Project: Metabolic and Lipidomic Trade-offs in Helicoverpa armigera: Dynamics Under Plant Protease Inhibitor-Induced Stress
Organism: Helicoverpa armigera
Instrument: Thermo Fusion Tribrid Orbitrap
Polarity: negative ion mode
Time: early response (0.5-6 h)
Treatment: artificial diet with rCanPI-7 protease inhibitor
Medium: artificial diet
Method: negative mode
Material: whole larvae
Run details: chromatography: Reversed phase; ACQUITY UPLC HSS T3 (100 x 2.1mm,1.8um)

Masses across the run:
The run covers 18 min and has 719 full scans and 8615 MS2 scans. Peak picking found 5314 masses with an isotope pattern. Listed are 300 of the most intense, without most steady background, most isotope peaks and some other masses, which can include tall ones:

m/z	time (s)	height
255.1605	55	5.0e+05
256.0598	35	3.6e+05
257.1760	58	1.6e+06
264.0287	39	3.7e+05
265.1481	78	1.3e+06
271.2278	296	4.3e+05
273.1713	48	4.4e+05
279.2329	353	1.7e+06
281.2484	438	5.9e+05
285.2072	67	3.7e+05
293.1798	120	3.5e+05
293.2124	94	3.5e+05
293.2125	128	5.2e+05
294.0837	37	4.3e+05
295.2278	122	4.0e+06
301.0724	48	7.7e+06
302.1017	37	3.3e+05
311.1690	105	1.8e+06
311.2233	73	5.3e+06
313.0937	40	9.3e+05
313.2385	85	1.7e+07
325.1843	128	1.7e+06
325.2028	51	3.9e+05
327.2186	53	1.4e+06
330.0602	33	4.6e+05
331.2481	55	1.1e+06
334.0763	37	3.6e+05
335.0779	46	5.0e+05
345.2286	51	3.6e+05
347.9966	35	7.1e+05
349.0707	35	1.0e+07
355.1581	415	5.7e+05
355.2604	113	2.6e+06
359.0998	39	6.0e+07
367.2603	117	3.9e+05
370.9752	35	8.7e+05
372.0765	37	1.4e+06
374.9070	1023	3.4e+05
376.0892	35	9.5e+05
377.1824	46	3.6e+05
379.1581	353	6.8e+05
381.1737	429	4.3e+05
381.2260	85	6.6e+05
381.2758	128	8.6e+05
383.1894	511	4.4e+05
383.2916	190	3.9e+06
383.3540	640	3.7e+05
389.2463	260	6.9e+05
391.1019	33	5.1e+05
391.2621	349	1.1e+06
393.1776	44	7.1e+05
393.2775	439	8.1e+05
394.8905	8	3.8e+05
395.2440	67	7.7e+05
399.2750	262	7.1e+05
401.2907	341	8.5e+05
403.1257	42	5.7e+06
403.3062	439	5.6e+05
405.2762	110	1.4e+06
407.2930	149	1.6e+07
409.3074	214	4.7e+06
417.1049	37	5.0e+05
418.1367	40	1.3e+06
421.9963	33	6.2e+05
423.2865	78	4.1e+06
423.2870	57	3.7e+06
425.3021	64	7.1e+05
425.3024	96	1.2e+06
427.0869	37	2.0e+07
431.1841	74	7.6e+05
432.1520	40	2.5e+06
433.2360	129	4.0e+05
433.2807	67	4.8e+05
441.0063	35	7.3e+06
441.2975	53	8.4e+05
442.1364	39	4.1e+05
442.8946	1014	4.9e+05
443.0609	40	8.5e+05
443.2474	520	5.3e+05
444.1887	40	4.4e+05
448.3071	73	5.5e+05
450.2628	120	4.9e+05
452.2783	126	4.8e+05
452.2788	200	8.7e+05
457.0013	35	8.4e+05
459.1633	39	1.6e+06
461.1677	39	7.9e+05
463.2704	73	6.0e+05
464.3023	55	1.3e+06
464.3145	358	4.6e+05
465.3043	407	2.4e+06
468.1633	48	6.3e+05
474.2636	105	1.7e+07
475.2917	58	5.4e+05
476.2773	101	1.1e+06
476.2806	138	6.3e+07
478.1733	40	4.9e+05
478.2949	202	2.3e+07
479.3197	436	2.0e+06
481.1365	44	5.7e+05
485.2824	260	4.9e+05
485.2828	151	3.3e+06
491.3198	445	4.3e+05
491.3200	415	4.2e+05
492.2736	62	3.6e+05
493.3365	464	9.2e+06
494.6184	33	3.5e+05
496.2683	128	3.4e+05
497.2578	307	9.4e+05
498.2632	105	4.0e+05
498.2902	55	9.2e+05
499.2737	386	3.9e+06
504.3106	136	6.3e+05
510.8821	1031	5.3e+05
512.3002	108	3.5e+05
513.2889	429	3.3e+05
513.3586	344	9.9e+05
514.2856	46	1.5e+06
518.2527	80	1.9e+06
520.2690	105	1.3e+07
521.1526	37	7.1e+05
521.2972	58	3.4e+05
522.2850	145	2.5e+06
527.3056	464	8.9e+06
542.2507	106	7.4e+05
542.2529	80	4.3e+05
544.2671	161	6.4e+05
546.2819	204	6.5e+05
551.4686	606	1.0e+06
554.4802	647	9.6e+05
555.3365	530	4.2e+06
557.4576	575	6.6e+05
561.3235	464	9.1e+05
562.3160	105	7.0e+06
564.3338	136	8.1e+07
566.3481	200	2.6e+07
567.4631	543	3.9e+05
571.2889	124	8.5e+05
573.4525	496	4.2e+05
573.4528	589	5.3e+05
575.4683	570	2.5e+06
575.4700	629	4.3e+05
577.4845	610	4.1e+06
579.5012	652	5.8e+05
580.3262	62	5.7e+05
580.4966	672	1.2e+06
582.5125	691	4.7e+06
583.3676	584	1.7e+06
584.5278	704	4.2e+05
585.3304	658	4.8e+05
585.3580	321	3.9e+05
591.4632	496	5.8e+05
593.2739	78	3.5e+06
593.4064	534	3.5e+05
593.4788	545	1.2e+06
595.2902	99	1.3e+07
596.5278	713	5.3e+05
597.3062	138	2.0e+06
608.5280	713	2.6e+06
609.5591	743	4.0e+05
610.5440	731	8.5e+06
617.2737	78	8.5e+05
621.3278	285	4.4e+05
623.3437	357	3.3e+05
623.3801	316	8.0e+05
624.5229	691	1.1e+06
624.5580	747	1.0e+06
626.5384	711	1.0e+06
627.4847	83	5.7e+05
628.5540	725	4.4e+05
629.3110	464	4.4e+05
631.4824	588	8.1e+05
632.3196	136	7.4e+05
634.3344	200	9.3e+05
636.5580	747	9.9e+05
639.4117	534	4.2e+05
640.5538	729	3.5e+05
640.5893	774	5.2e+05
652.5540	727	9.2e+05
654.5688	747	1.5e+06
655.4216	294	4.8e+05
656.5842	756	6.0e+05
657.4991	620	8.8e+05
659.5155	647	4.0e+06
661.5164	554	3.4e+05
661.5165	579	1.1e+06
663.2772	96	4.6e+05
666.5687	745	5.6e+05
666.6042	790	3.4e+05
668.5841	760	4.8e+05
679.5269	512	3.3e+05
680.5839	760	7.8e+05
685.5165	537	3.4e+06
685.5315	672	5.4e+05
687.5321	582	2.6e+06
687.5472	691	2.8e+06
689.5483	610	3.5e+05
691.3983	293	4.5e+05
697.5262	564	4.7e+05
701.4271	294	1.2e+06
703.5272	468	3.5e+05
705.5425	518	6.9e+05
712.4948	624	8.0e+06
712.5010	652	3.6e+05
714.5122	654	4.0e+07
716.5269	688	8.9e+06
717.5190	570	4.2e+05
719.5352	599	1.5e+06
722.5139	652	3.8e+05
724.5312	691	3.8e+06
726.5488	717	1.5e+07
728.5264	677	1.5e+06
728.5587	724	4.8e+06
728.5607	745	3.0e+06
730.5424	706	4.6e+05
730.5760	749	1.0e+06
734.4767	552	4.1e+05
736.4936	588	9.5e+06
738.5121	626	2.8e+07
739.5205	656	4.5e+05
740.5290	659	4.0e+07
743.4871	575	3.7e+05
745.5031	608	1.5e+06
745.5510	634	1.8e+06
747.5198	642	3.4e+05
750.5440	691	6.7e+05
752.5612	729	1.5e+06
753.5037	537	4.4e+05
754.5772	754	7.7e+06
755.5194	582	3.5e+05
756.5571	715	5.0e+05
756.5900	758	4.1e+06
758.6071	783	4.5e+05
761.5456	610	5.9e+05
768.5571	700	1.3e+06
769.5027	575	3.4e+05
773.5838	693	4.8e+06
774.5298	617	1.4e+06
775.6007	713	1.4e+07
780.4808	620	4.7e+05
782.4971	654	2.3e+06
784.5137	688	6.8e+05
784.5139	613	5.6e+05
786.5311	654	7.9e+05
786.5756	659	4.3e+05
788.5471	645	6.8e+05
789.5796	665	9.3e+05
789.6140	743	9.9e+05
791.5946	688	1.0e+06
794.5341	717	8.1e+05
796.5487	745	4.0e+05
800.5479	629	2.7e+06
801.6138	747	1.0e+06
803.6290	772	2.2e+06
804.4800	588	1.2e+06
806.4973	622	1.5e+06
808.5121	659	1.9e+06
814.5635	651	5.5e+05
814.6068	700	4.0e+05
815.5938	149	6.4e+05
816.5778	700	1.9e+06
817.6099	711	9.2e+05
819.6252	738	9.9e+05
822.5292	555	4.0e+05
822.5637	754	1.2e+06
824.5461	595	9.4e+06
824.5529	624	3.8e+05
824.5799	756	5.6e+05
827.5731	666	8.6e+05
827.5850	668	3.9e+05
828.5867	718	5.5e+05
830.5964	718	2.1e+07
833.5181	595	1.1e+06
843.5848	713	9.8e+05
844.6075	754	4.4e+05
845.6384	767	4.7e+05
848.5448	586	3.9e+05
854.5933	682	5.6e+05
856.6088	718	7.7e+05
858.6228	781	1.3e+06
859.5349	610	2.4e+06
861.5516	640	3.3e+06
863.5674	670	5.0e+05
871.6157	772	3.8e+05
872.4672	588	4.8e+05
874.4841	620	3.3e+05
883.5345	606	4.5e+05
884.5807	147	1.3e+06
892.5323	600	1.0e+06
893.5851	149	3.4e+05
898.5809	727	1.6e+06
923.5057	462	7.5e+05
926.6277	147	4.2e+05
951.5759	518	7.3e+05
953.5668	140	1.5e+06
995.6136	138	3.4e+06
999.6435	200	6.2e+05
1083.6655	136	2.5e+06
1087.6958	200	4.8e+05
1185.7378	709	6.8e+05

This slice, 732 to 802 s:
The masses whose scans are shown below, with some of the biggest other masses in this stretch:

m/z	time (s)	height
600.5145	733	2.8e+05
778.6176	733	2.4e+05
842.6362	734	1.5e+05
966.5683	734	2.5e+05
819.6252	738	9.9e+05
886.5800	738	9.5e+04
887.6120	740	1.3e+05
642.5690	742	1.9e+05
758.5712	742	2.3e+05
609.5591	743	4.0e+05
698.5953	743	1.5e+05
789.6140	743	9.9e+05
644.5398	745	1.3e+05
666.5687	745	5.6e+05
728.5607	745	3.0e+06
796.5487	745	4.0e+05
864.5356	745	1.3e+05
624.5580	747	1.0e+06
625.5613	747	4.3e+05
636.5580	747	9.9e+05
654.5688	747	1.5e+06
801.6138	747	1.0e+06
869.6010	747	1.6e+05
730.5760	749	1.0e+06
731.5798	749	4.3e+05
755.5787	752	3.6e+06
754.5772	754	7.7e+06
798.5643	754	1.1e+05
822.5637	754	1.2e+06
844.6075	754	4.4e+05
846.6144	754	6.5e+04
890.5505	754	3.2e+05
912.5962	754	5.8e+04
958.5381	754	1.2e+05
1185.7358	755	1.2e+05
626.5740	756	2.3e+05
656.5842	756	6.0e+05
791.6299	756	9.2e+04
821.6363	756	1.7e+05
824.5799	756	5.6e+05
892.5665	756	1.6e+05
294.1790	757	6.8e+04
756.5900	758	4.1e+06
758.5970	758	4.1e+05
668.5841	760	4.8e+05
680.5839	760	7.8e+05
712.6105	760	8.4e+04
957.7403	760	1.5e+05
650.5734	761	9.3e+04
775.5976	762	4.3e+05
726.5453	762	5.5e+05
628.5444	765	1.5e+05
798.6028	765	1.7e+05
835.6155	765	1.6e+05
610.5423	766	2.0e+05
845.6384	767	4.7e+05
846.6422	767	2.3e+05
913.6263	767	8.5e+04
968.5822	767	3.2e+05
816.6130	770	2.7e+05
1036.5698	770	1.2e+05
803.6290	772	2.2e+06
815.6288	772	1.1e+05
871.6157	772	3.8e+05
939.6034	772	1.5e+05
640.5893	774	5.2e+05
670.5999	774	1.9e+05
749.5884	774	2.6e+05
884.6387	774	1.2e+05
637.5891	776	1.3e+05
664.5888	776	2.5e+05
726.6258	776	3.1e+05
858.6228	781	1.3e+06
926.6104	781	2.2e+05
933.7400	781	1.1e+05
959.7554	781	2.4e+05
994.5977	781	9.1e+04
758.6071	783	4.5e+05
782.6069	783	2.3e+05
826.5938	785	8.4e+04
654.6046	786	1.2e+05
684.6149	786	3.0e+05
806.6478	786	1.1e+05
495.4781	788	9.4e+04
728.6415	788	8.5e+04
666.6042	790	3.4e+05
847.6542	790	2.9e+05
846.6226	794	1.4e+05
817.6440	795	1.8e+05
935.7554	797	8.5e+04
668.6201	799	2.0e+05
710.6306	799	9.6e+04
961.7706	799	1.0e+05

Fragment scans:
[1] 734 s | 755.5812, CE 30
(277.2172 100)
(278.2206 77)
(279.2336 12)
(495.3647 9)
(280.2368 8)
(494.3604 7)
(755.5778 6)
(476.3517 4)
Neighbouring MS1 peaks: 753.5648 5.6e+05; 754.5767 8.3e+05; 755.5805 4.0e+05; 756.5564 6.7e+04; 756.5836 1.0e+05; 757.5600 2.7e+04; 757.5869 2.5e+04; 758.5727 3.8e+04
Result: Tentatively the lipid PE O-38:3 (C43H82NO7P, [M-H]-). The selected precursor is its M+1 isotope peak.

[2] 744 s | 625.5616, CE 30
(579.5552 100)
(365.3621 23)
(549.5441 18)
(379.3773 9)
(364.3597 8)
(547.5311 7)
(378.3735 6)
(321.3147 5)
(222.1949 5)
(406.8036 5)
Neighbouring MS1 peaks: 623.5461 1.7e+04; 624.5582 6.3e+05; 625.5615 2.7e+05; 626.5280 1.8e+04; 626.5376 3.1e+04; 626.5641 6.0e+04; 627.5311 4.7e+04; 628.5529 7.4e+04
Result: The ion is C38H74NO5-. The selected precursor is its M+1 isotope peak.

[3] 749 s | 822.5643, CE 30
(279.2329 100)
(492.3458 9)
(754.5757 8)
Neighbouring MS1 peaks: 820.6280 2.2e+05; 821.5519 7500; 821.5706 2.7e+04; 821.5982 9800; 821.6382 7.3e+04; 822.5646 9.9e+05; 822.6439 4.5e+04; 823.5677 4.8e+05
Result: Likely the lipid PE O-38:3 (C43H82NO7P, [M-H+HCOONa]-). This ion alone may not settle the call.
Assigned peaks: 279.2329: C18H31O2-

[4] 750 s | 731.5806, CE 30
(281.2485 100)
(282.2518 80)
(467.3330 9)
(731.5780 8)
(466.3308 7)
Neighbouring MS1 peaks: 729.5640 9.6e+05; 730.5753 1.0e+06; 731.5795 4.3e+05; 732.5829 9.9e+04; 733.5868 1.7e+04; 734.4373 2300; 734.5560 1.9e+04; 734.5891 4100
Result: Likely the lipid PE O-36:1 (C41H82NO7P, [M-H]-). The selected precursor is its M+1 isotope peak.

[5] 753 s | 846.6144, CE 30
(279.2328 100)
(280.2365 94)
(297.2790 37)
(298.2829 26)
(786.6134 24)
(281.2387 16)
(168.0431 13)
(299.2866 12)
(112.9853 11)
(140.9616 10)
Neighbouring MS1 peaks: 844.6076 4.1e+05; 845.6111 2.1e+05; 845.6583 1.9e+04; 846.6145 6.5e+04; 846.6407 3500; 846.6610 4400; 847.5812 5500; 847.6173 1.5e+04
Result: Ion formula probably C46H87NO10P-.

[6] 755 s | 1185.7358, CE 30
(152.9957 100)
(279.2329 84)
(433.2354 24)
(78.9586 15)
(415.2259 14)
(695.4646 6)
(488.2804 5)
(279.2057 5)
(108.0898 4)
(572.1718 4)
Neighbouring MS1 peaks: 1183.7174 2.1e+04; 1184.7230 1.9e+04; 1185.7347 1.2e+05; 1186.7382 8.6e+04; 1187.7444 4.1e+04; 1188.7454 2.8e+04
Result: Ion C63H111O16P2-, likely [M-H]- of C63H112O16P2; structure open. Class: Glycerophospholipids.
Assigned peaks: 433.2354: C21H38O7P-; 279.2329: C18H31O2-; 152.9957: C3H6O5P-; 78.9586: O3P-
Chance of each structure for C63H112O16P2 [M-H]-: CCCCCC=CCC=CCCCCCCCC(=O)OCC(O)COP(=O)(O)OCC(O)COP(=O)(O)OCC(COC(=O)CCCCCCCC=CCC=CCCCCC)OC(=O)CCCCCCCC=CCC=CCCCCC, p=43%; 1,2,2'-trilinoleoyl-,1'-monolysocardiolipin, CCCCCC=CCC=CCCCCCCCC(=O)OCC(COP(=O)(O)OCC(O)COP(=O)(O)OCC(CO)OC(=O)CCCCCCCC=CCC=CCCCCC)OC(=O)CCCCCCCC=CCC=CCCCCC, p=15%; none of these, p=42%

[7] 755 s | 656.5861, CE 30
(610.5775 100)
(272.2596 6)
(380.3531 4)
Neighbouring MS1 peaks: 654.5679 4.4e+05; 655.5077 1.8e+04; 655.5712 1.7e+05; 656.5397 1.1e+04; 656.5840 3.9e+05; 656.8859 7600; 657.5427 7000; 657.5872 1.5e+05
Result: Likely the lipid Cer 38:0;O3 (C38H77NO4, [M+HCOO]-).
Assigned peaks: 610.5775: C38H76NO4- loss of CH2O2; 380.3531: C24H46NO2-; 272.2596: C16H34NO2-

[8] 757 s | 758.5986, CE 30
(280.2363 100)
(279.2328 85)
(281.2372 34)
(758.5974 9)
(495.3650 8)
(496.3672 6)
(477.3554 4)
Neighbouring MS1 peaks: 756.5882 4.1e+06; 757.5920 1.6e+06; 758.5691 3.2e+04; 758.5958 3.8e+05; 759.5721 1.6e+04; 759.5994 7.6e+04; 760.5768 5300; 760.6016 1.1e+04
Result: The ion is C43H83NO7P-. Class: Glycerophospholipids. The selected precursor is its M+2 isotope peak.

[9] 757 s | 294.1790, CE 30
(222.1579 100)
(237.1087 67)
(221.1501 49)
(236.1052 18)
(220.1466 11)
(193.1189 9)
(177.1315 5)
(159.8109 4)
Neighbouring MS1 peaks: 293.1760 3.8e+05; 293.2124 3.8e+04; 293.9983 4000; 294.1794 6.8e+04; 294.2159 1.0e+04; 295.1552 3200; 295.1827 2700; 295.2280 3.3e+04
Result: The ion is C17H25O4-. The selected precursor is its M+1 isotope peak.

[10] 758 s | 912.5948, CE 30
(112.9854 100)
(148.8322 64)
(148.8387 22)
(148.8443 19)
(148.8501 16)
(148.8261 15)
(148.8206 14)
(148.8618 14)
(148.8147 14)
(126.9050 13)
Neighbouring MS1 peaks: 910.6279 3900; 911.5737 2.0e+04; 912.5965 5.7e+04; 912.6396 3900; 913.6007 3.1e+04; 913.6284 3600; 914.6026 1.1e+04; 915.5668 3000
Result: Ion formula probably C47H88NNaO12P-. This ion alone may not settle the call. Much of the strong signal is not assigned to this ion.

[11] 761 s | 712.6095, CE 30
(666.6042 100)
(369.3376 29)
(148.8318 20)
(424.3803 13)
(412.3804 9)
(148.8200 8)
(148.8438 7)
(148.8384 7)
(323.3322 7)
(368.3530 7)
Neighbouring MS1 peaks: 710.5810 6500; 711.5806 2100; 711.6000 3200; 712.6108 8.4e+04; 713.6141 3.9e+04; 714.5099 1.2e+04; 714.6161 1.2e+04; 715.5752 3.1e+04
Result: The ion is C42H82NO7-. Class: Sphingolipids.
Assigned peaks: 666.6042: C41H80NO5- loss of CH2O2; 424.3803: C26H50NO3-; 412.3804: C25H50NO3-; 369.3376: C23H45O3-; 368.3530: C23H46NO2-; 323.3322: C22H43O-

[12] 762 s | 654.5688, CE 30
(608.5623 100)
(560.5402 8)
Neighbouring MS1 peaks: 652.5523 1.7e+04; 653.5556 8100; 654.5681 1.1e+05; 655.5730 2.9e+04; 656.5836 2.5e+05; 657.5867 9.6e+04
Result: The ion is C39H76NO6-.
Assigned peaks: 608.5623: C38H74NO4- loss of CH2O2; 560.5402: C37H70NO2- loss of C2H6O4

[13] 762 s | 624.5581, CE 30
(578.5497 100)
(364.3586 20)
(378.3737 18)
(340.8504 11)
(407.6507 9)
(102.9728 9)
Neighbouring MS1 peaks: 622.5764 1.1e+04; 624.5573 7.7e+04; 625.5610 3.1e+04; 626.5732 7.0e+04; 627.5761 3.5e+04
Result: The ion is C38H74NO5-. Class: Sphingolipids.
Assigned peaks: 578.5497: C37H72NO3- loss of CH2O2; 378.3737: C25H48NO-; 364.3586: C24H46NO-

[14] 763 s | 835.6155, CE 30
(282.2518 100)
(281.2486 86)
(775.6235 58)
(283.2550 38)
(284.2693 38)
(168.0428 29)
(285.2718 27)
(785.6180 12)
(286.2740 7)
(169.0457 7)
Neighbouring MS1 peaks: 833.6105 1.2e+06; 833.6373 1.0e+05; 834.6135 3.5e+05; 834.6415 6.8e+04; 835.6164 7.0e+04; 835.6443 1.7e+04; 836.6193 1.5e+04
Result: Ion formula probably C44H88N2O10P-. This ion alone may not settle the call.

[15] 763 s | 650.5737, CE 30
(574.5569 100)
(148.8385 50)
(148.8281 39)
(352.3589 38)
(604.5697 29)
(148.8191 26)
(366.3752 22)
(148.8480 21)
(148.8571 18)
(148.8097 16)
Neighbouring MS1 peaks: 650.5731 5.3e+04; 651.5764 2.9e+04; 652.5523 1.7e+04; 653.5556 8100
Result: Ion formula probably C40H76NO5-. This scan alone may not settle the call.
Assigned peaks: 604.5697: C39H74NO3- loss of CH2O2; 574.5569: C38H72NO2- loss of C2H4O3; 366.3752: C24H48NO-; 352.3589: C23H46NO-

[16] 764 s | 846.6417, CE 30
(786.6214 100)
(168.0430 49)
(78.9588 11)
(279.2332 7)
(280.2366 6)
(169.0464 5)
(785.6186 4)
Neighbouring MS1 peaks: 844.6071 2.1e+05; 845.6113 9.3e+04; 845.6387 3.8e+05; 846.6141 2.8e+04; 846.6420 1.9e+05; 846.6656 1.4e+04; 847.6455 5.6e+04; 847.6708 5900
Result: Tentatively the lipid SM 40:2;O3 (C45H89N2O7P, [M+HCOO]-). The selected precursor is its M+1 isotope peak.

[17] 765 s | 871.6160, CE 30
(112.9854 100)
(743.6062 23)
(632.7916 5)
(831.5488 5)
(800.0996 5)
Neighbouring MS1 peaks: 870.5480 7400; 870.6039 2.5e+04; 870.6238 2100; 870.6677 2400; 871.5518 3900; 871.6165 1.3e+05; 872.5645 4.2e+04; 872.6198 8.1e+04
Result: The ion is C45H89N2NaO10P-. This ion alone may not settle the call.
Assigned peaks: 112.9854: C2H2NaO4-

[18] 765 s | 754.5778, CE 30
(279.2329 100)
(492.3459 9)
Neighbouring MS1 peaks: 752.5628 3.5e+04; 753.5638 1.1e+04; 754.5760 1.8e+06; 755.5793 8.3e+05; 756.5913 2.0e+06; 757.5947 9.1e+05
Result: This mass peaks at the same time as that of scan 3, and the two masses fit one molecule, C43H82NO7P, as [M-H+HCOONa]- there and [M-H]- here. Lipid PE O-38:3 (C43H82NO7P, [M-H]-); chains and positions are not fixed.
Assigned peaks: 492.3459: C25H51NO6P-; 279.2329: C18H31O2-

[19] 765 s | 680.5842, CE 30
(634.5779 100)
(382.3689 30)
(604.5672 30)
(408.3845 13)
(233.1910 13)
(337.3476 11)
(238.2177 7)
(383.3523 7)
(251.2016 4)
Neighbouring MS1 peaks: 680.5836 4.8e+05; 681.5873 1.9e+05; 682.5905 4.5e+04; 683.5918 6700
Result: The ion is C41H78NO6-. Class: Fatty Acyls.
Assigned peaks: 634.5779: C40H76NO4- loss of CH2O2; 604.5672: C39H74NO3- loss of C2H4O3; 408.3845: C26H50NO2-; 383.3523: C24H47O3-; 382.3689: C24H48NO2-; 337.3476: C23H45O-; 251.2016: C16H27O2-; 238.2177: C15H28NO-; 233.1910: C16H25O-

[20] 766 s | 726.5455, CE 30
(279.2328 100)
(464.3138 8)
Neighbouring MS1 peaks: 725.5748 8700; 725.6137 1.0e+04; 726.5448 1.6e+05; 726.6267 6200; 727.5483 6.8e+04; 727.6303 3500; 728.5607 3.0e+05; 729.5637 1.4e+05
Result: Ion C41H77NO7P-, likely [M-H]- of C41H78NO7P; structure open. Class: Glycerophospholipids.
Assigned peaks: 464.3138: C23H47NO6P-; 279.2328: C18H31O2-

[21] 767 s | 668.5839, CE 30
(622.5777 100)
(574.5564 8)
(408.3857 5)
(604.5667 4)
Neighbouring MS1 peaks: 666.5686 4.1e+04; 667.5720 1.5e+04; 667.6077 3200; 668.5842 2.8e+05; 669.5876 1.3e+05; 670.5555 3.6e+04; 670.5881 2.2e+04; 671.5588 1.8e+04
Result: The ion is C40H78NO6-. Class: Fatty Acyls.
Assigned peaks: 622.5777: C39H76NO4- loss of CH2O2; 604.5667: C39H74NO3- loss of CH2O2 + H2O; 574.5564: C38H72NO2- loss of C2H6O4; 408.3857: C26H50NO2-

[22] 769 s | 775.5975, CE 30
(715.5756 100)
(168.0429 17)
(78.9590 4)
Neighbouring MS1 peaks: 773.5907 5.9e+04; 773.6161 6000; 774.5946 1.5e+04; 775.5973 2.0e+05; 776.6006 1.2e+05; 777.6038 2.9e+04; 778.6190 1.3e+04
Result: Lipid: SM 36:1;O2 (C41H83N2O6P, [M+HCOO]-).
Assigned peaks: 715.5756: C40H80N2O6P- loss of C2H4O2; 168.0429: C4H11NO4P-; 78.9590: O3P-

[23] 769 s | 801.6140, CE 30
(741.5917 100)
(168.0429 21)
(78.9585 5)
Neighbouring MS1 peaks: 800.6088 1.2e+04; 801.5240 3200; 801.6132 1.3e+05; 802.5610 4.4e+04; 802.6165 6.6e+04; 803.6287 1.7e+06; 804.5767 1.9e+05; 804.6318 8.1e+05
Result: Lipid: SM 38:2;O2 (C43H85N2O6P, [M+HCOO]-). Sum composition; the individual chains are not resolved.
Assigned peaks: 741.5917: C42H82N2O6P- loss of C2H4O2; 168.0429: C4H11NO4P-; 78.9585: O3P-

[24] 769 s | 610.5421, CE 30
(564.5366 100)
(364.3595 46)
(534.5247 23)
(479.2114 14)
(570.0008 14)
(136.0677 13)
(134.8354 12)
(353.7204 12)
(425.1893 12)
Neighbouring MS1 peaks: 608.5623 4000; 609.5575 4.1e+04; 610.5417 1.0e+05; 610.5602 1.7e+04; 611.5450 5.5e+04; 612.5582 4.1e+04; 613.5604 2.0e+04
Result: The ion is C37H72NO5-. Class: Sphingolipids.
Assigned peaks: 564.5366: C36H70NO3- loss of CH2O2; 534.5247: C35H68NO2- loss of C2H4O3; 364.3595: C24H46NO-

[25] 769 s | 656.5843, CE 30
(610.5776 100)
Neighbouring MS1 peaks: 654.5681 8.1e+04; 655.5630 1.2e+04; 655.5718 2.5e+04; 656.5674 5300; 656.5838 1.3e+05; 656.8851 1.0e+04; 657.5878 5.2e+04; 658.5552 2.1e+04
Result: The ion is C39H78NO6-. Class: Sphingolipids.
Assigned peaks: 610.5776: C38H76NO4- loss of CH2O2

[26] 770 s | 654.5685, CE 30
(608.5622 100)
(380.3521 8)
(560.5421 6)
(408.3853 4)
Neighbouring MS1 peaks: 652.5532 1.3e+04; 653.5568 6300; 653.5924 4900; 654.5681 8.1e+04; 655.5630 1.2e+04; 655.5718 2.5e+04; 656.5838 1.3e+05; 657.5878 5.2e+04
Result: The ion is C39H76NO6-.
Assigned peaks: 608.5622: C38H74NO4- loss of CH2O2; 560.5421: C37H70NO2- loss of C2H6O4; 408.3853: C26H50NO2-; 380.3521: C24H46NO2-

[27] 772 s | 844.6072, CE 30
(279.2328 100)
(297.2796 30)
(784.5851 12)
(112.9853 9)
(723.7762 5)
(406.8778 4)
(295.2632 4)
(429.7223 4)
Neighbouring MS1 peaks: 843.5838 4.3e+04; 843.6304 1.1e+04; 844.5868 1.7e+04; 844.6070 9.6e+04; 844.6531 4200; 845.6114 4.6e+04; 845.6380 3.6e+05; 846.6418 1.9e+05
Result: [M+HCOO]- of PC 18:2_19:0, C45H86NO8P (rule-based lipid annotation).
Assigned peaks: 784.5851: C44H83NO8P- loss of C2H4O2; 297.2796: C19H37O2-; 295.2632: C19H35O2-; 279.2328: C18H31O2-

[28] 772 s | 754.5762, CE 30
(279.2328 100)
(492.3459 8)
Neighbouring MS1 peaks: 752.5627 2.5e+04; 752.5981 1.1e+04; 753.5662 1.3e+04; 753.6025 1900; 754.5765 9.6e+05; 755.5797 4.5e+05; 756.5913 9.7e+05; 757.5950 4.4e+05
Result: This mass peaks at the same time as that of scan 3, and together they fit one molecule, C43H82NO7P, as [M-H+HCOONa]- there and [M-H]- here. Lipid PE O-38:3 (C43H82NO7P, [M-H]-); chains and positions are not fixed.
Assigned peaks: 492.3459: C25H51NO6P-; 279.2328: C18H31O2-

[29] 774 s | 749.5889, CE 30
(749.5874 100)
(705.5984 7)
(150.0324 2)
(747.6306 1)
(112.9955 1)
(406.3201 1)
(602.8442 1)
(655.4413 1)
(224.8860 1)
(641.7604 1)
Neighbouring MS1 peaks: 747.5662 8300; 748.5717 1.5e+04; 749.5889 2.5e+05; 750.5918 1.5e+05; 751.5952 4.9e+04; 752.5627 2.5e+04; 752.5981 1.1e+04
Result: Likely 4-hydroxy-3-all-trans-nonaprenylbenzoic acid, CC(C)=CCCC(C)=CCCC(C)=CCCC(C)=CCCC(C)=CCCC(C)=CCCC(C)=CCCC(C)=CCCC(C)=CCc1cc(C(=O)O)ccc1O (C52H78O3, [M-H]-). Class: Prenol lipids.
Assigned peaks: 749.5874: C52H77O3- precursor; 705.5984: C51H77O- loss of CO2; 150.0324: C8H6O3-•
Chance of each structure for C52H78O3 [M-H]-: 4-hydroxy-3-all-trans-nonaprenylbenzoic acid, CC(C)=CCCC(C)=CCCC(C)=CCCC(C)=CCCC(C)=CCCC(C)=CCCC(C)=CCCC(C)=CCCC(C)=CCc1cc(C(=O)O)ccc1O, p=72%; none of these, p=28%

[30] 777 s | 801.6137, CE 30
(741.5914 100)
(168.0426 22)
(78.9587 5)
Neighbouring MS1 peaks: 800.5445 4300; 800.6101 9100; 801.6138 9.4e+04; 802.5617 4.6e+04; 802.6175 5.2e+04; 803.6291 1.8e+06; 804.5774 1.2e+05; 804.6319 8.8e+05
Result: Fragments are those of a sphingomyelin. Mass fits SM 38:2;O2, C43H85N2O6P, as [M+HCOO]-. Sum composition; the individual chains are not resolved.
Assigned peaks: 741.5914: C42H82N2O6P- loss of C2H4O2; 168.0426: C4H11NO4P-; 78.9587: O3P-

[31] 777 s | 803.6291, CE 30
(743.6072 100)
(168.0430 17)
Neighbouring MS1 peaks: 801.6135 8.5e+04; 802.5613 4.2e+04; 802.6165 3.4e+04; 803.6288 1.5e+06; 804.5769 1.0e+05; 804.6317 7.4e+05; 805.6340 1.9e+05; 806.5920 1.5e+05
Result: Lipid SM 38:1;O2 (C43H87N2O6P, [M+HCOO]-); chains and positions are not fixed.
Assigned peaks: 743.6072: C42H84N2O6P- loss of C2H4O2; 168.0430: C4H11NO4P-

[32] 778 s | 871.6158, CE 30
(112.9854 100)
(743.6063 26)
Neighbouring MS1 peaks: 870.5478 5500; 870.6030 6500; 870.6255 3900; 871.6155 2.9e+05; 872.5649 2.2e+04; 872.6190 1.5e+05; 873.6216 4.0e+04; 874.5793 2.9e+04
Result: Comes out with scan 31, and the two masses fit one molecule, C43H87N2O6P, as [M+HCOO]- there and [M+HCOO+HCOONa]- here. That would make the ion C45H89N2NaO10P-.
Assigned peaks: 112.9854: C2H2NaO4-

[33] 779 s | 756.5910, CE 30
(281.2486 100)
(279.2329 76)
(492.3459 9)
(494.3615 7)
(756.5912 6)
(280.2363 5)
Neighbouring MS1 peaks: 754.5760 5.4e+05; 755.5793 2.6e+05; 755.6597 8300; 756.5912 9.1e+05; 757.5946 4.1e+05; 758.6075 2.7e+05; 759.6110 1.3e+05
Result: The ion is C43H83NO7P-. Class: Glycerophospholipids.
Assigned peaks: 756.5912: C43H83NO7P- precursor; 494.3615: C25H53NO6P-; 492.3459: C25H51NO6P-; 281.2486: C18H33O2-; 279.2329: C18H31O2-

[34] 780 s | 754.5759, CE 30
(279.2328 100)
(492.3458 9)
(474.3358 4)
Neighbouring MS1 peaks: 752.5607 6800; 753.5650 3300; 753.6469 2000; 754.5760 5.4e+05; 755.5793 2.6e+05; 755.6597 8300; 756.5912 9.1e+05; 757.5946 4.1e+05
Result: This mass peaks at the same time as that of scan 3, and together they fit one molecule, C43H82NO7P, as [M-H+HCOONa]- there and [M-H]- here. Lipid PE O-38:3 (C43H82NO7P, [M-H]-); chains and positions are not fixed.
Assigned peaks: 492.3458: C25H51NO6P-; 474.3358: C25H49NO5P-; 279.2328: C18H31O2-

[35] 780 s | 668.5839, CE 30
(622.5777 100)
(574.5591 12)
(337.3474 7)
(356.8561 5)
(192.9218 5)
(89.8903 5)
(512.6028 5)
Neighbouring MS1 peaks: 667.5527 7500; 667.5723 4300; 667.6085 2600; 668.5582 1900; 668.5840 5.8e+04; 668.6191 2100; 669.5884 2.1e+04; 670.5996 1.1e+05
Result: The ion is C40H78NO6-. Class: Fatty Acyls.
Assigned peaks: 622.5777: C39H76NO4- loss of CH2O2; 574.5591: C38H72NO2- loss of C2H6O4; 337.3474: C23H45O-

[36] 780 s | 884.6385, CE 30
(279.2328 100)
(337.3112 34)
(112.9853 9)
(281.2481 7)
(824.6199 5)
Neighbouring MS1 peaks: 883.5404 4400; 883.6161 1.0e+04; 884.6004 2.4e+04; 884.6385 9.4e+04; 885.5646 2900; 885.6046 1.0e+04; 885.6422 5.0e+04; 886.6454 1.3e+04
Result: PC 18:2_22:1, C48H90NO8P, [M+HCOO]-; phosphatidylcholine by its class-specific fragments. Double-bond positions are not determined.
Assigned peaks: 824.6199: C47H87NO8P- loss of C2H4O2; 337.3112: C22H41O2-; 281.2481: C18H33O2-; 279.2328: C18H31O2-

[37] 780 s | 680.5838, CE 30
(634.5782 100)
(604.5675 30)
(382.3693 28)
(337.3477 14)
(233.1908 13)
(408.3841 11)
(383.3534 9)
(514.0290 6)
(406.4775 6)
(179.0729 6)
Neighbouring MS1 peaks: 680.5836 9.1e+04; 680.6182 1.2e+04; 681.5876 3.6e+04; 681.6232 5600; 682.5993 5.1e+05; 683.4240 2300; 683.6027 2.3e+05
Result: The ion is C41H78NO6-. Class: Fatty Acyls.
Assigned peaks: 634.5782: C40H76NO4- loss of CH2O2; 604.5675: C39H74NO3- loss of C2H4O3; 408.3841: C26H50NO2-; 383.3534: C24H47O3-; 382.3693: C24H48NO2-; 337.3477: C23H45O-; 233.1908: C16H25O-

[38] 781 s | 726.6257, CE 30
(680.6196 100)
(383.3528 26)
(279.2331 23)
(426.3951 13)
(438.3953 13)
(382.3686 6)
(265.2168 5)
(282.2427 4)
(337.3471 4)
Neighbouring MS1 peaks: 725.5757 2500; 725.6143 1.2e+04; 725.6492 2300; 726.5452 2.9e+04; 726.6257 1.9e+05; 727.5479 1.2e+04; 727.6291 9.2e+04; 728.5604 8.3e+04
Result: The ion is C43H84NO7-. Class: Sphingolipids.
Assigned peaks: 680.6196: C42H82NO5- loss of CH2O2; 438.3953: C27H52NO3-; 426.3951: C26H52NO3-; 383.3528: C24H47O3-; 382.3686: C24H48NO2-; 337.3471: C23H45O-; 282.2427: C17H32NO2-; 279.2331: C18H31O2-; 265.2168: C17H29O2-

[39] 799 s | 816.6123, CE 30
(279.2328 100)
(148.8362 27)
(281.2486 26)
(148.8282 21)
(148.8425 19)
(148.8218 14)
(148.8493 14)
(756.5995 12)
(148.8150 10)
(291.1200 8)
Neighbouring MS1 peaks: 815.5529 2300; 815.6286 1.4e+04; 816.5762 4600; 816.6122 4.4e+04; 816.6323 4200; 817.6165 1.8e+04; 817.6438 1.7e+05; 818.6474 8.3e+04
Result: The ion is C45H87NO9P-. Class: Glycerophospholipids.
Assigned peaks: 291.1200: C9H24O8P-; 281.2486: C18H33O2-; 279.2328: C18H31O2-

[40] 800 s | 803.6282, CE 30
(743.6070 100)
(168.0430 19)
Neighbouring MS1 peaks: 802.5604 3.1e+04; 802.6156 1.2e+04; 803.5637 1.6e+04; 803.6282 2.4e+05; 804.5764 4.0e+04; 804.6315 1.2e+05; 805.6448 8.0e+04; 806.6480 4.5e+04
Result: Level 3: SM 38:1;O2 | C43H87N2O6P | [M+HCOO]-.
Assigned peaks: 743.6070: C42H84N2O6P- loss of C2H4O2; 168.0430: C4H11NO4P-

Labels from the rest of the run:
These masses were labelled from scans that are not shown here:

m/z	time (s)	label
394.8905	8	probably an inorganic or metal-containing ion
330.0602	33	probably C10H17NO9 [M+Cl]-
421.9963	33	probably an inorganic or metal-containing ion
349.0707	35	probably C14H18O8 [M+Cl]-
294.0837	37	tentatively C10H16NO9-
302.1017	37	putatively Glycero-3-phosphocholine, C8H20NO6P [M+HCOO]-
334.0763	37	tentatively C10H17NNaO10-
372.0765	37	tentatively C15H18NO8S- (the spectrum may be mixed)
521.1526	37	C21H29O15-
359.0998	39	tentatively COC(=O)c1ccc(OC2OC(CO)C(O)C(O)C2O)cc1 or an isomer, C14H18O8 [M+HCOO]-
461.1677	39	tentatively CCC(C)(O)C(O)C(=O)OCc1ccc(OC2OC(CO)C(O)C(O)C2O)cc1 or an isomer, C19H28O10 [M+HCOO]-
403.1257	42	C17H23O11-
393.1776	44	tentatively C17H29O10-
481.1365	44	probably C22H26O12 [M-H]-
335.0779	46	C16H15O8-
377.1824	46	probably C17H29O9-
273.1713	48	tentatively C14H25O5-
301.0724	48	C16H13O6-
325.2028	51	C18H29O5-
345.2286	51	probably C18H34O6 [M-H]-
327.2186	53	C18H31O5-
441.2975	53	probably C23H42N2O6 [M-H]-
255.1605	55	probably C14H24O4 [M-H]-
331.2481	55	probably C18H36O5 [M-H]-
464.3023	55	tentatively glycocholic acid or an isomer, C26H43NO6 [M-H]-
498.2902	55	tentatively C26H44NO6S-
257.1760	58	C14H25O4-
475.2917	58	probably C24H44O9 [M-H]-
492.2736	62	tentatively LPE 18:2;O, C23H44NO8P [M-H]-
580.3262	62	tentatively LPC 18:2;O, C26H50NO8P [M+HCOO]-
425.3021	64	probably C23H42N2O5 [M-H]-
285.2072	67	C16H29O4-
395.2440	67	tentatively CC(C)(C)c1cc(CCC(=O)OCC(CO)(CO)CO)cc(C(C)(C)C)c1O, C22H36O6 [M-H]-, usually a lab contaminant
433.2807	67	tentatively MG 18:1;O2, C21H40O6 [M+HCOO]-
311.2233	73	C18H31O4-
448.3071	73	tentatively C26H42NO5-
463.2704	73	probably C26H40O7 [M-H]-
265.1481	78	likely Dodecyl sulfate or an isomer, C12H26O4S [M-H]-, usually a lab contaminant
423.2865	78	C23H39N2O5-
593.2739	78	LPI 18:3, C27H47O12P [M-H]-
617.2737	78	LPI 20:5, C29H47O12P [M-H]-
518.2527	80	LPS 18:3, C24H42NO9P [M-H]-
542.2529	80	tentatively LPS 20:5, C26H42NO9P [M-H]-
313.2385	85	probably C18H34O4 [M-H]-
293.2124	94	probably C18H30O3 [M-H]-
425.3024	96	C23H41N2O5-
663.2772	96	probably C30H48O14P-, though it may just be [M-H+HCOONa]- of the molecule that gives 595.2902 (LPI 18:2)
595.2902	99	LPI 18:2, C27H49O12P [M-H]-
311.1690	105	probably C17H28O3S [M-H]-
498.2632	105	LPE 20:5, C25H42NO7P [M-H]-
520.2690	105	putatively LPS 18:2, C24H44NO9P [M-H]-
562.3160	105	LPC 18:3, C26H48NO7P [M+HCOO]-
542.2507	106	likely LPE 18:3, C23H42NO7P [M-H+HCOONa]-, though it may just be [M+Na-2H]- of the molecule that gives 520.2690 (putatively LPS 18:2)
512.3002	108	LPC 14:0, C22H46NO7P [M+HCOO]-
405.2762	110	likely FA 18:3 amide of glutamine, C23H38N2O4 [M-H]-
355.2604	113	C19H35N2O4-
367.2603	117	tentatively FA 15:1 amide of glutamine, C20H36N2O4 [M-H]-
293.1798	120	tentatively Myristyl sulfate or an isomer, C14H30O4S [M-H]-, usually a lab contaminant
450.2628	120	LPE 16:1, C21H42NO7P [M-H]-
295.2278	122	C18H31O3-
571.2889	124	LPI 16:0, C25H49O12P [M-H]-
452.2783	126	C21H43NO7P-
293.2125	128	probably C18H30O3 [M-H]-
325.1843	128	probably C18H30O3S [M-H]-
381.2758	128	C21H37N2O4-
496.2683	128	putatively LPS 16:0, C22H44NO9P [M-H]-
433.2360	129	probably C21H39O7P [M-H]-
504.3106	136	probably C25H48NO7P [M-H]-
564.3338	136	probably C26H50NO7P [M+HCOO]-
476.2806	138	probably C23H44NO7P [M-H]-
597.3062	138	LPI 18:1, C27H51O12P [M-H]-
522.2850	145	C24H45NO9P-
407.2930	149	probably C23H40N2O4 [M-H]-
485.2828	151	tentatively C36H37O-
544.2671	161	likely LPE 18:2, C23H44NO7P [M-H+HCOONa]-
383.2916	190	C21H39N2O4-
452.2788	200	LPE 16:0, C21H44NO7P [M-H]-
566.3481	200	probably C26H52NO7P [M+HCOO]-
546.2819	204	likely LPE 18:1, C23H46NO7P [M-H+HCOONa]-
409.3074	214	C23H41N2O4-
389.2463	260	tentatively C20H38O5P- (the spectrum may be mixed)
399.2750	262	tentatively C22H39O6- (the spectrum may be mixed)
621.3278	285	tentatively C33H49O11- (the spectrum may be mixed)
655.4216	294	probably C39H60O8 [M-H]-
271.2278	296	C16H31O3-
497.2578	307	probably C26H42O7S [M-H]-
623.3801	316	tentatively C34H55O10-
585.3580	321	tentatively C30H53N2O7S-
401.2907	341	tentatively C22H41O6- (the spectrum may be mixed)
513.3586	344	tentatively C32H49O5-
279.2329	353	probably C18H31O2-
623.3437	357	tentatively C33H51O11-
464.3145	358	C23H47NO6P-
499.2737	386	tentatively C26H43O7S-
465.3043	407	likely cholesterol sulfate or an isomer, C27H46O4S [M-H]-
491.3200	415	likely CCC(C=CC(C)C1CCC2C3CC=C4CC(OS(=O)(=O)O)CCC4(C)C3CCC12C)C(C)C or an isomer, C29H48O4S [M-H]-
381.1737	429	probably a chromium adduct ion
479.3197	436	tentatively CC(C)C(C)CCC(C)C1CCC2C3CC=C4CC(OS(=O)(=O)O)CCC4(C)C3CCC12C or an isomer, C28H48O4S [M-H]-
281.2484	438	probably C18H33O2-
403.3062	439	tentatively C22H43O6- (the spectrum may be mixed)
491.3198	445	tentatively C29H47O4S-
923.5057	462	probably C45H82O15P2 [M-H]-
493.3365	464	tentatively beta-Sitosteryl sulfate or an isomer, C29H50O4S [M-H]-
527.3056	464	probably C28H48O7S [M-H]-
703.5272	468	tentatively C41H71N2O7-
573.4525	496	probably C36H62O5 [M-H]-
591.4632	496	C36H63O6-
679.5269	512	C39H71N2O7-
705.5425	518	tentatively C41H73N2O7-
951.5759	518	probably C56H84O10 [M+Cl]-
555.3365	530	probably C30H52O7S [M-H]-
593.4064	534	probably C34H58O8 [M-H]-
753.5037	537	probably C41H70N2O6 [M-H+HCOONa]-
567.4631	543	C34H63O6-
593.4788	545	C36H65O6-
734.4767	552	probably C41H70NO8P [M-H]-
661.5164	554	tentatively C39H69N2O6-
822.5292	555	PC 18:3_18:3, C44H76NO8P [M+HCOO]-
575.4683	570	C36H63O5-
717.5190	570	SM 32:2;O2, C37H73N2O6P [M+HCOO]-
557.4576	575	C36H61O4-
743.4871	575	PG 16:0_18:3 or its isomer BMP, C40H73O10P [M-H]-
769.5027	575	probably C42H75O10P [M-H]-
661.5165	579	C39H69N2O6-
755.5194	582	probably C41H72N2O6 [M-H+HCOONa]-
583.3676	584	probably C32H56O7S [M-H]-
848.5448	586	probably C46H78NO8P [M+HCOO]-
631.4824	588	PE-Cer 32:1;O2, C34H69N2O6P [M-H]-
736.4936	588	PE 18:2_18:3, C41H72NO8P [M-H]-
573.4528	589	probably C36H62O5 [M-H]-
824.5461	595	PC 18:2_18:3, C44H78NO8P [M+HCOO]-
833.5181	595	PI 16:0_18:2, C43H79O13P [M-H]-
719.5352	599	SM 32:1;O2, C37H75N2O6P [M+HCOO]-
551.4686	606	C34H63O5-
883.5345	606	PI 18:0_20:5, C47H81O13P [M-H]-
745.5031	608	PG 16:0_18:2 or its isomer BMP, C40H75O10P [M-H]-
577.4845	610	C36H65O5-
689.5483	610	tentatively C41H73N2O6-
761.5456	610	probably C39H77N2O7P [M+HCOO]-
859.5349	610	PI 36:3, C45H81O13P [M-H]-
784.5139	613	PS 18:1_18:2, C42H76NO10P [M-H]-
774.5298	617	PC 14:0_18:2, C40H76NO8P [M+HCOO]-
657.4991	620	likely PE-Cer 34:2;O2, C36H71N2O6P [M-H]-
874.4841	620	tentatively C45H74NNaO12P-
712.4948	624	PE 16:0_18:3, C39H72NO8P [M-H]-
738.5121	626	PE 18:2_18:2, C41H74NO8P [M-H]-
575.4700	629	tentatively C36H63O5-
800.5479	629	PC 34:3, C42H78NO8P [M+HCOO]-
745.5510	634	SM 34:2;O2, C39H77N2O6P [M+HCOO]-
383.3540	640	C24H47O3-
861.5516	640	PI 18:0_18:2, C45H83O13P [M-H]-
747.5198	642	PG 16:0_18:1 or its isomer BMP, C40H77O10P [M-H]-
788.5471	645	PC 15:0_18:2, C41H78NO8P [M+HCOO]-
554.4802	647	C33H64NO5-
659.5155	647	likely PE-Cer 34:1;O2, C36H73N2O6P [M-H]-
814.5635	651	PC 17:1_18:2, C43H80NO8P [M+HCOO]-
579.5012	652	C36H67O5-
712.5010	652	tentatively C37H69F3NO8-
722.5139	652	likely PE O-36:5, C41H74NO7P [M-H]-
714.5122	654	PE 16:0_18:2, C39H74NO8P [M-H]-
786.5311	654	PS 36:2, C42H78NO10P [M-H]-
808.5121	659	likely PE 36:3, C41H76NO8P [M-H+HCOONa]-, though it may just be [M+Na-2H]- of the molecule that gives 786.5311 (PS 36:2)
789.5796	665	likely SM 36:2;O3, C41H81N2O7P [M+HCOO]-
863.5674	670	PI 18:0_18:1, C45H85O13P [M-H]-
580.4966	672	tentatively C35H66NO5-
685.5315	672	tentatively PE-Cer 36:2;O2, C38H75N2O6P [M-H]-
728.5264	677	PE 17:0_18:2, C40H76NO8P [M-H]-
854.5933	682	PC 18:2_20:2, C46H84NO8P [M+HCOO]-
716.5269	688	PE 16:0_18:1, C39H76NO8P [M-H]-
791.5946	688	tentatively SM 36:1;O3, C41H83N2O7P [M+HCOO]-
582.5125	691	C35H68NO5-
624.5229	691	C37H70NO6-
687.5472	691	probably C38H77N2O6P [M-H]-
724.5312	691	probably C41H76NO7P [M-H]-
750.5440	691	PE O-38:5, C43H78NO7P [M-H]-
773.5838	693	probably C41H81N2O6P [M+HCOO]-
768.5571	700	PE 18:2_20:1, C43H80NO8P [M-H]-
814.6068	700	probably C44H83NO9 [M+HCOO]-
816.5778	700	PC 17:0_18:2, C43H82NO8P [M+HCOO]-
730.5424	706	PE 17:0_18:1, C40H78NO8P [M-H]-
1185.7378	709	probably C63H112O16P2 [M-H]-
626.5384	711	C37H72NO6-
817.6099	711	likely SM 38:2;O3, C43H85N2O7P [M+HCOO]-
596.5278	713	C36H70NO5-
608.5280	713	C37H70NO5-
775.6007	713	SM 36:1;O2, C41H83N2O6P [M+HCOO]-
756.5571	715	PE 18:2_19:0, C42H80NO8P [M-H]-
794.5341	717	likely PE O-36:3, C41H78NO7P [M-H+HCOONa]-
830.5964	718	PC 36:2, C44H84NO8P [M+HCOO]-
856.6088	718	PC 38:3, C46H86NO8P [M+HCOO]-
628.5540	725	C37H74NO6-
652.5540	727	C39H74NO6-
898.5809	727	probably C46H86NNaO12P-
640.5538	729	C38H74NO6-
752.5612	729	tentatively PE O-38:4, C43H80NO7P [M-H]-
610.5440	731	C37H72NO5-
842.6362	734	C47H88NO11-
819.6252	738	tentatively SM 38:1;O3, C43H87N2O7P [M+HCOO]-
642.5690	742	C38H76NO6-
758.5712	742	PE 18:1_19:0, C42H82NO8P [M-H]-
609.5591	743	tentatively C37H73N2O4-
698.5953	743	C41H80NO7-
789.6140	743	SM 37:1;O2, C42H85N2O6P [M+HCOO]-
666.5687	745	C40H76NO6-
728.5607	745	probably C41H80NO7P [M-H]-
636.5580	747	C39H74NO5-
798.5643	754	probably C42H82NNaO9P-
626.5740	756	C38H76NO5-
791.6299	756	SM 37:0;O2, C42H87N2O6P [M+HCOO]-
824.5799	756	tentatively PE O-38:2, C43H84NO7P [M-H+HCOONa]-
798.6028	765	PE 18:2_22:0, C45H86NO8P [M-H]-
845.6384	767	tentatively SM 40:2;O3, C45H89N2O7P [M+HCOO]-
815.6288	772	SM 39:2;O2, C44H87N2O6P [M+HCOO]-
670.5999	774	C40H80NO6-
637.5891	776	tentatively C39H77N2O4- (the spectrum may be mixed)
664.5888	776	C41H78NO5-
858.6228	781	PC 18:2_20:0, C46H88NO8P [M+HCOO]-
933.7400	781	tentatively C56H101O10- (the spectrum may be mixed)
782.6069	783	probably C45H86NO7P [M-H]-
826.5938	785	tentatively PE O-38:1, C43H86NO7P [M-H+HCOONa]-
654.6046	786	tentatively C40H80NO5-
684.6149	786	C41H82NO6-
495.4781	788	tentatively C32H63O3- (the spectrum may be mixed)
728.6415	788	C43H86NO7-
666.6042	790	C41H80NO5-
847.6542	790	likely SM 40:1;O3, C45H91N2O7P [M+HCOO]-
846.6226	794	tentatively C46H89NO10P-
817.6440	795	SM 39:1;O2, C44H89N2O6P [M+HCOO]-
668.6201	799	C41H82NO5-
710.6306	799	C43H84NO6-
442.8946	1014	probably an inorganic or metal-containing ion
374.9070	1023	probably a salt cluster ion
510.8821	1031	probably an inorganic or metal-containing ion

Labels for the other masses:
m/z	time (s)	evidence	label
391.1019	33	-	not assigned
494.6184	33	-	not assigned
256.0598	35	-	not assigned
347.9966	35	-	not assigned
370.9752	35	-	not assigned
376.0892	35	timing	probably [M+NO3]- of the molecule that gives 349.0707 (C14H18O8)
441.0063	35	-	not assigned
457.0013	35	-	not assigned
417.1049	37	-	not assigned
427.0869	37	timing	probably [M+HCOO+HCOONa]- of the molecule that gives 359.0998 (tentatively COC(=O)c1ccc(OC2OC(CO)C(O)C(O)C2O)cc1 or an isomer)
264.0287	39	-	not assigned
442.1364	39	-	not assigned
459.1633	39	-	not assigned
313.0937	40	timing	probably [M-H]- of the molecule that gives 359.0998 (tentatively COC(=O)c1ccc(OC2OC(CO)C(O)C(O)C2O)cc1 or an isomer)
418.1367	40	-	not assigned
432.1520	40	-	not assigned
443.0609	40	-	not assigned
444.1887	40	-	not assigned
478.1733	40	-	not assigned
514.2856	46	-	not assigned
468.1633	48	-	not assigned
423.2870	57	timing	probably [M-H-H2O]- of the molecule that gives 441.2975 (C23H42N2O6)
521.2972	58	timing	probably [M+HCOO]- of the molecule that gives 475.2917 (C24H44O9)
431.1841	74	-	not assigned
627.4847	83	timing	probably [2M-H]- of the molecule that gives 313.2385 (C18H34O4)
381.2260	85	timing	probably [M-H+HCOONa]- of the molecule that gives 313.2385 (C18H34O4)
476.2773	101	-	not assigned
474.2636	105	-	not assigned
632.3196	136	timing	probably [M+HCOO+HCOONa]- of the molecule that gives 564.3338 (C26H50NO7P)
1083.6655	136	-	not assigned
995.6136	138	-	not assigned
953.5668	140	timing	probably [2M-H]- of the molecule that gives 476.2806 (C23H44NO7P)
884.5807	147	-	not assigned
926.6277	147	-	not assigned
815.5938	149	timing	probably [2M-H]- of the molecule that gives 407.2930 (C23H40N2O4)
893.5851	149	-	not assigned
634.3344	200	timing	probably [M+HCOO+HCOONa]- of the molecule that gives 566.3481 (C26H52NO7P)
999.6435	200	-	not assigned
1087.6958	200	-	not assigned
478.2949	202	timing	probably [M-H]- of the molecule that gives 546.2819 (likely LPE 18:1)
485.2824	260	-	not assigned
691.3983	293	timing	probably [M+Cl]- of the molecule that gives 655.4216 (C39H60O8)
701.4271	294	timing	probably [M+HCOO]- of the molecule that gives 655.4216 (C39H60O8)
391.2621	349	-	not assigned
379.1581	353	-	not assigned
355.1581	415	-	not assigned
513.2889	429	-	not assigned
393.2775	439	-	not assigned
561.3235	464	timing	probably [M-H+HCOONa]- of the molecule that gives 493.3365 (tentatively beta-Sitosteryl sulfate or an isomer)
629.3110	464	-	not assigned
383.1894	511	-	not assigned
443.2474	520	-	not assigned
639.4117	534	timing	probably [M+HCOO]- of the molecule that gives 593.4064 (C34H58O8)
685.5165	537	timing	probably [M-H]- of the molecule that gives 753.5037 (C41H70N2O6)
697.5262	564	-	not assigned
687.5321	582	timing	probably [M-H]- of the molecule that gives 755.5194 (C41H72N2O6)
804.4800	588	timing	probably [M-H+HCOONa]- of the molecule that gives 736.4936 (PE 18:2_18:3)
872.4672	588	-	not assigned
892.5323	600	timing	probably [M+HCOO+HCOONa]- of the molecule that gives 824.5461 (PC 18:2_18:3)
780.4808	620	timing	probably [M-H+HCOONa]- of the molecule that gives 712.4948 (PE 16:0_18:3)
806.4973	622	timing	probably [M-H+HCOONa]- of the molecule that gives 738.5121 (PE 18:2_18:2)
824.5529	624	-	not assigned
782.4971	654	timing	probably [M-H+HCOONa]- of the molecule that gives 714.5122 (PE 16:0_18:2)
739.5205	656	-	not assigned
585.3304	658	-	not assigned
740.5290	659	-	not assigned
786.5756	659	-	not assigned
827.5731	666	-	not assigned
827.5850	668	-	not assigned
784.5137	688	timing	probably [M-H+HCOONa]- of the molecule that gives 716.5269 (PE 16:0_18:1)
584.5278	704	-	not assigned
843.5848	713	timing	probably [M+HCOO+HCOONa]- of the molecule that gives 775.6007 (SM 36:1;O2)
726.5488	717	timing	probably [M-H]- of the molecule that gives 794.5341 (likely PE O-36:3)
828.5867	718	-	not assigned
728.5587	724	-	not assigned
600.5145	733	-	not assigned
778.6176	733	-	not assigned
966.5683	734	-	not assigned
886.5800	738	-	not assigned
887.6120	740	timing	probably [M+HCOO+HCOONa]- of the molecule that gives 819.6252 (tentatively SM 38:1;O3)
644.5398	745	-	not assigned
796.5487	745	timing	probably [M-H+HCOONa]- of the molecule that gives 728.5607 (C41H80NO7P)
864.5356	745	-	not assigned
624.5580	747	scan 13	C38H74NO5-
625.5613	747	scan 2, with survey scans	probably an isotope peak of 624.5580
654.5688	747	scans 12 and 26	C39H76NO6-
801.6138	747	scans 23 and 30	SM 38:2;O2, C43H85N2O6P [M+HCOO]-
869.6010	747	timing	probably [M+HCOO+HCOONa]- of the molecule that gives 801.6138 (SM 38:2;O2)
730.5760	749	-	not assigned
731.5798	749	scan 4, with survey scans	probably an isotope peak of 730.5760
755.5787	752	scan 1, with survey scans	probably an isotope peak of 754.5772
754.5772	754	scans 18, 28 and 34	PE O-38:3, C43H82NO7P [M-H]-
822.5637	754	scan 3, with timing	probably [M-H+HCOONa]- of the molecule that gives 754.5772 (PE O-38:3)
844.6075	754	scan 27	PC 18:2_19:0, C45H86NO8P [M+HCOO]-
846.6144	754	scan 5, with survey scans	probably an isotope peak of 844.6075
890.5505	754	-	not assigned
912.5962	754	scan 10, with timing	probably [M+HCOO+HCOONa]- of the molecule that gives 844.6075 (PC 18:2_19:0)
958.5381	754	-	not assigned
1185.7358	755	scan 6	probably C63H112O16P2 [M-H]-
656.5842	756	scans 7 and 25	likely Cer 38:0;O3, C38H77NO4 [M+HCOO]-
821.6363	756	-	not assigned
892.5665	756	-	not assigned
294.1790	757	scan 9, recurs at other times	perhaps an isotope peak of C17H25O4- (perhaps background, or a peak's tail)
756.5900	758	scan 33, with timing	probably [M-H]- of the molecule that gives 824.5799 (tentatively PE O-38:2)
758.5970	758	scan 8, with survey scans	probably an isotope peak of 756.5900
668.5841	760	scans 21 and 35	C40H78NO6-
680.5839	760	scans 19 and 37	C41H78NO6-
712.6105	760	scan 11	C42H82NO7-
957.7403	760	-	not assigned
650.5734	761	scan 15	tentatively C40H76NO5-
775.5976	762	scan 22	SM 36:1;O2, C41H83N2O6P [M+HCOO]-
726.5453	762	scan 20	probably C41H78NO7P [M-H]-
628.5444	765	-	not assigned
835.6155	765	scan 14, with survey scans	probably an isotope peak of 832.6077, and not the ion that its scan alone suggests
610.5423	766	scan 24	C37H72NO5-
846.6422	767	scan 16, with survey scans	probably an isotope peak of 845.6384
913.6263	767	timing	probably [M+HCOO+HCOONa]- of the molecule that gives 845.6384 (tentatively SM 40:2;O3)
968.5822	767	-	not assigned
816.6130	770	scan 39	C45H87NO9P-
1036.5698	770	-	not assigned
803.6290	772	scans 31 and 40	SM 38:1;O2, C43H87N2O6P [M+HCOO]-
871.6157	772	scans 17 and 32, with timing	probably [M+HCOO+HCOONa]- of the molecule that gives 803.6290 (SM 38:1;O2)
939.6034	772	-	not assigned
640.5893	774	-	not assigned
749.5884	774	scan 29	likely 4-hydroxy-3-all-trans-nonaprenylbenzoic acid, C52H78O3 [M-H]-
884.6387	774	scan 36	PC 18:2_22:1, C48H90NO8P [M+HCOO]-
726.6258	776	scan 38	C43H84NO7-
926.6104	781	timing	probably [M+HCOO+HCOONa]- of the molecule that gives 858.6228 (PC 18:2_20:0)
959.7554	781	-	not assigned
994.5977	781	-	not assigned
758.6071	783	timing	probably [M-H]- of the molecule that gives 826.5938 (tentatively PE O-38:1)
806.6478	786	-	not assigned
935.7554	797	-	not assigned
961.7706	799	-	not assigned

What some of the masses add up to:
- At 35 s, 2 masses probably come from one molecule, C14H18O8: 349.0707 [M+Cl]- and 376.0892 [M+NO3]-.
- At 39 s, 3 masses probably come from one molecule, tentatively COC(=O)c1ccc(OC2OC(CO)C(O)C(O)C2O)cc1 or an isomer (C14H18O8): 359.0998 [M+HCOO]-, 313.0937 [M-H]- and 427.0869 [M+HCOO+HCOONa]-.
- At 53 s, 2 masses probably come from one molecule, C23H42N2O6: 441.2975 [M-H]- and 423.2870 [M-H-H2O]-.
- At 58 s, 2 masses probably come from one molecule, C24H44O9: 475.2917 [M-H]- and 521.2972 [M+HCOO]-.
- At 85 s, 3 masses probably come from one molecule, C18H34O4: 313.2385 [M-H]-, 381.2260 [M-H+HCOONa]- and 627.4847 [2M-H]-.
- At 136 s, 2 masses probably come from one molecule, C26H50NO7P: 564.3338 [M+HCOO]- and 632.3196 [M+HCOO+HCOONa]-.
- At 138 s, 2 masses probably come from one molecule, C23H44NO7P: 476.2806 [M-H]- and 953.5668 [2M-H]-.
- At 149 s, 2 masses probably come from one molecule, C23H40N2O4: 407.2930 [M-H]- and 815.5938 [2M-H]-.
- At 200 s, 2 masses probably come from one molecule, C26H52NO7P: 566.3481 [M+HCOO]- and 634.3344 [M+HCOO+HCOONa]-.
- At 204 s, 2 masses probably come from one molecule, likely LPE 18:1 (C23H46NO7P): 546.2819 [M-H+HCOONa]- and 478.2949 [M-H]-.
- At 294 s, 3 masses probably come from one molecule, C39H60O8: 655.4216 [M-H]-, 701.4271 [M+HCOO]- and 691.3983 [M+Cl]-.
- At 464 s, 2 masses probably come from one molecule, tentatively beta-Sitosteryl sulfate or an isomer (C29H50O4S): 493.3365 [M-H]- and 561.3235 [M-H+HCOONa]-.
- At 534 s, 2 masses probably come from one molecule, C34H58O8: 593.4064 [M-H]- and 639.4117 [M+HCOO]-.
- At 537 s, 2 masses probably come from one molecule, C41H70N2O6: 753.5037 [M-H+HCOONa]- and 685.5165 [M-H]-.
- At 582 s, 2 masses probably come from one molecule, C41H72N2O6: 755.5194 [M-H+HCOONa]- and 687.5321 [M-H]-.
- At 588 s, 2 masses probably come from one molecule, PE 18:2_18:3 (C41H72NO8P): 736.4936 [M-H]- and 804.4800 [M-H+HCOONa]-.
- At 595 s, 2 masses probably come from one molecule, PC 18:2_18:3 (C44H78NO8P): 824.5461 [M+HCOO]- and 892.5323 [M+HCOO+HCOONa]-.
- At 624 s, 2 masses probably come from one molecule, PE 16:0_18:3 (C39H72NO8P): 712.4948 [M-H]- and 780.4808 [M-H+HCOONa]-.
- At 626 s, 2 masses probably come from one molecule, PE 18:2_18:2 (C41H74NO8P): 738.5121 [M-H]- and 806.4973 [M-H+HCOONa]-.
- At 654 s, 2 masses probably come from one molecule, PE 16:0_18:2 (C39H74NO8P): 714.5122 [M-H]- and 782.4971 [M-H+HCOONa]-.
- At 688 s, 2 masses probably come from one molecule, PE 16:0_18:1 (C39H76NO8P): 716.5269 [M-H]- and 784.5137 [M-H+HCOONa]-.
- At 713 s, 2 masses probably come from one molecule, SM 36:1;O2 (C41H83N2O6P): 775.6007 [M+HCOO]- and 843.5848 [M+HCOO+HCOONa]-.
- At 717 s, 2 masses probably come from one molecule, likely PE O-36:3 (C41H78NO7P): 794.5341 [M-H+HCOONa]- and 726.5488 [M-H]-.
- At 738 s, 2 masses probably come from one molecule, tentatively SM 38:1;O3 (C43H87N2O7P): 819.6252 [M+HCOO]- and 887.6120 [M+HCOO+HCOONa]-.
- At 745 s, 2 masses probably come from one molecule, C41H80NO7P: 728.5607 [M-H]- and 796.5487 [M-H+HCOONa]-.
- At 747 s, 2 masses probably come from one molecule, SM 38:2;O2 (C43H85N2O6P): 801.6138 [M+HCOO]- and 869.6010 [M+HCOO+HCOONa]-.
- At 754 s, 2 masses probably come from one molecule, PE O-38:3 (C43H82NO7P): 754.5772 [M-H]- and 822.5637 [M-H+HCOONa]-.
- At 754 s, 2 masses probably come from one molecule, PC 18:2_19:0 (C45H86NO8P): 844.6075 [M+HCOO]- and 912.5962 [M+HCOO+HCOONa]-.
- At 756 s, 2 masses probably come from one molecule, tentatively PE O-38:2 (C43H84NO7P): 824.5799 [M-H+HCOONa]- and 756.5900 [M-H]-.
- At 767 s, 2 masses probably come from one molecule, tentatively SM 40:2;O3 (C45H89N2O7P): 845.6384 [M+HCOO]- and 913.6263 [M+HCOO+HCOONa]-.
- At 772 s, 2 masses probably come from one molecule, SM 38:1;O2 (C43H87N2O6P): 803.6290 [M+HCOO]- and 871.6157 [M+HCOO+HCOONa]-.
- At 781 s, 2 masses probably come from one molecule, PC 18:2_20:0 (C46H88NO8P): 858.6228 [M+HCOO]- and 926.6104 [M+HCOO+HCOONa]-.
- At 785 s, 2 masses probably come from one molecule, tentatively PE O-38:1 (C43H86NO7P): 826.5938 [M-H+HCOONa]- and 758.6071 [M-H]-.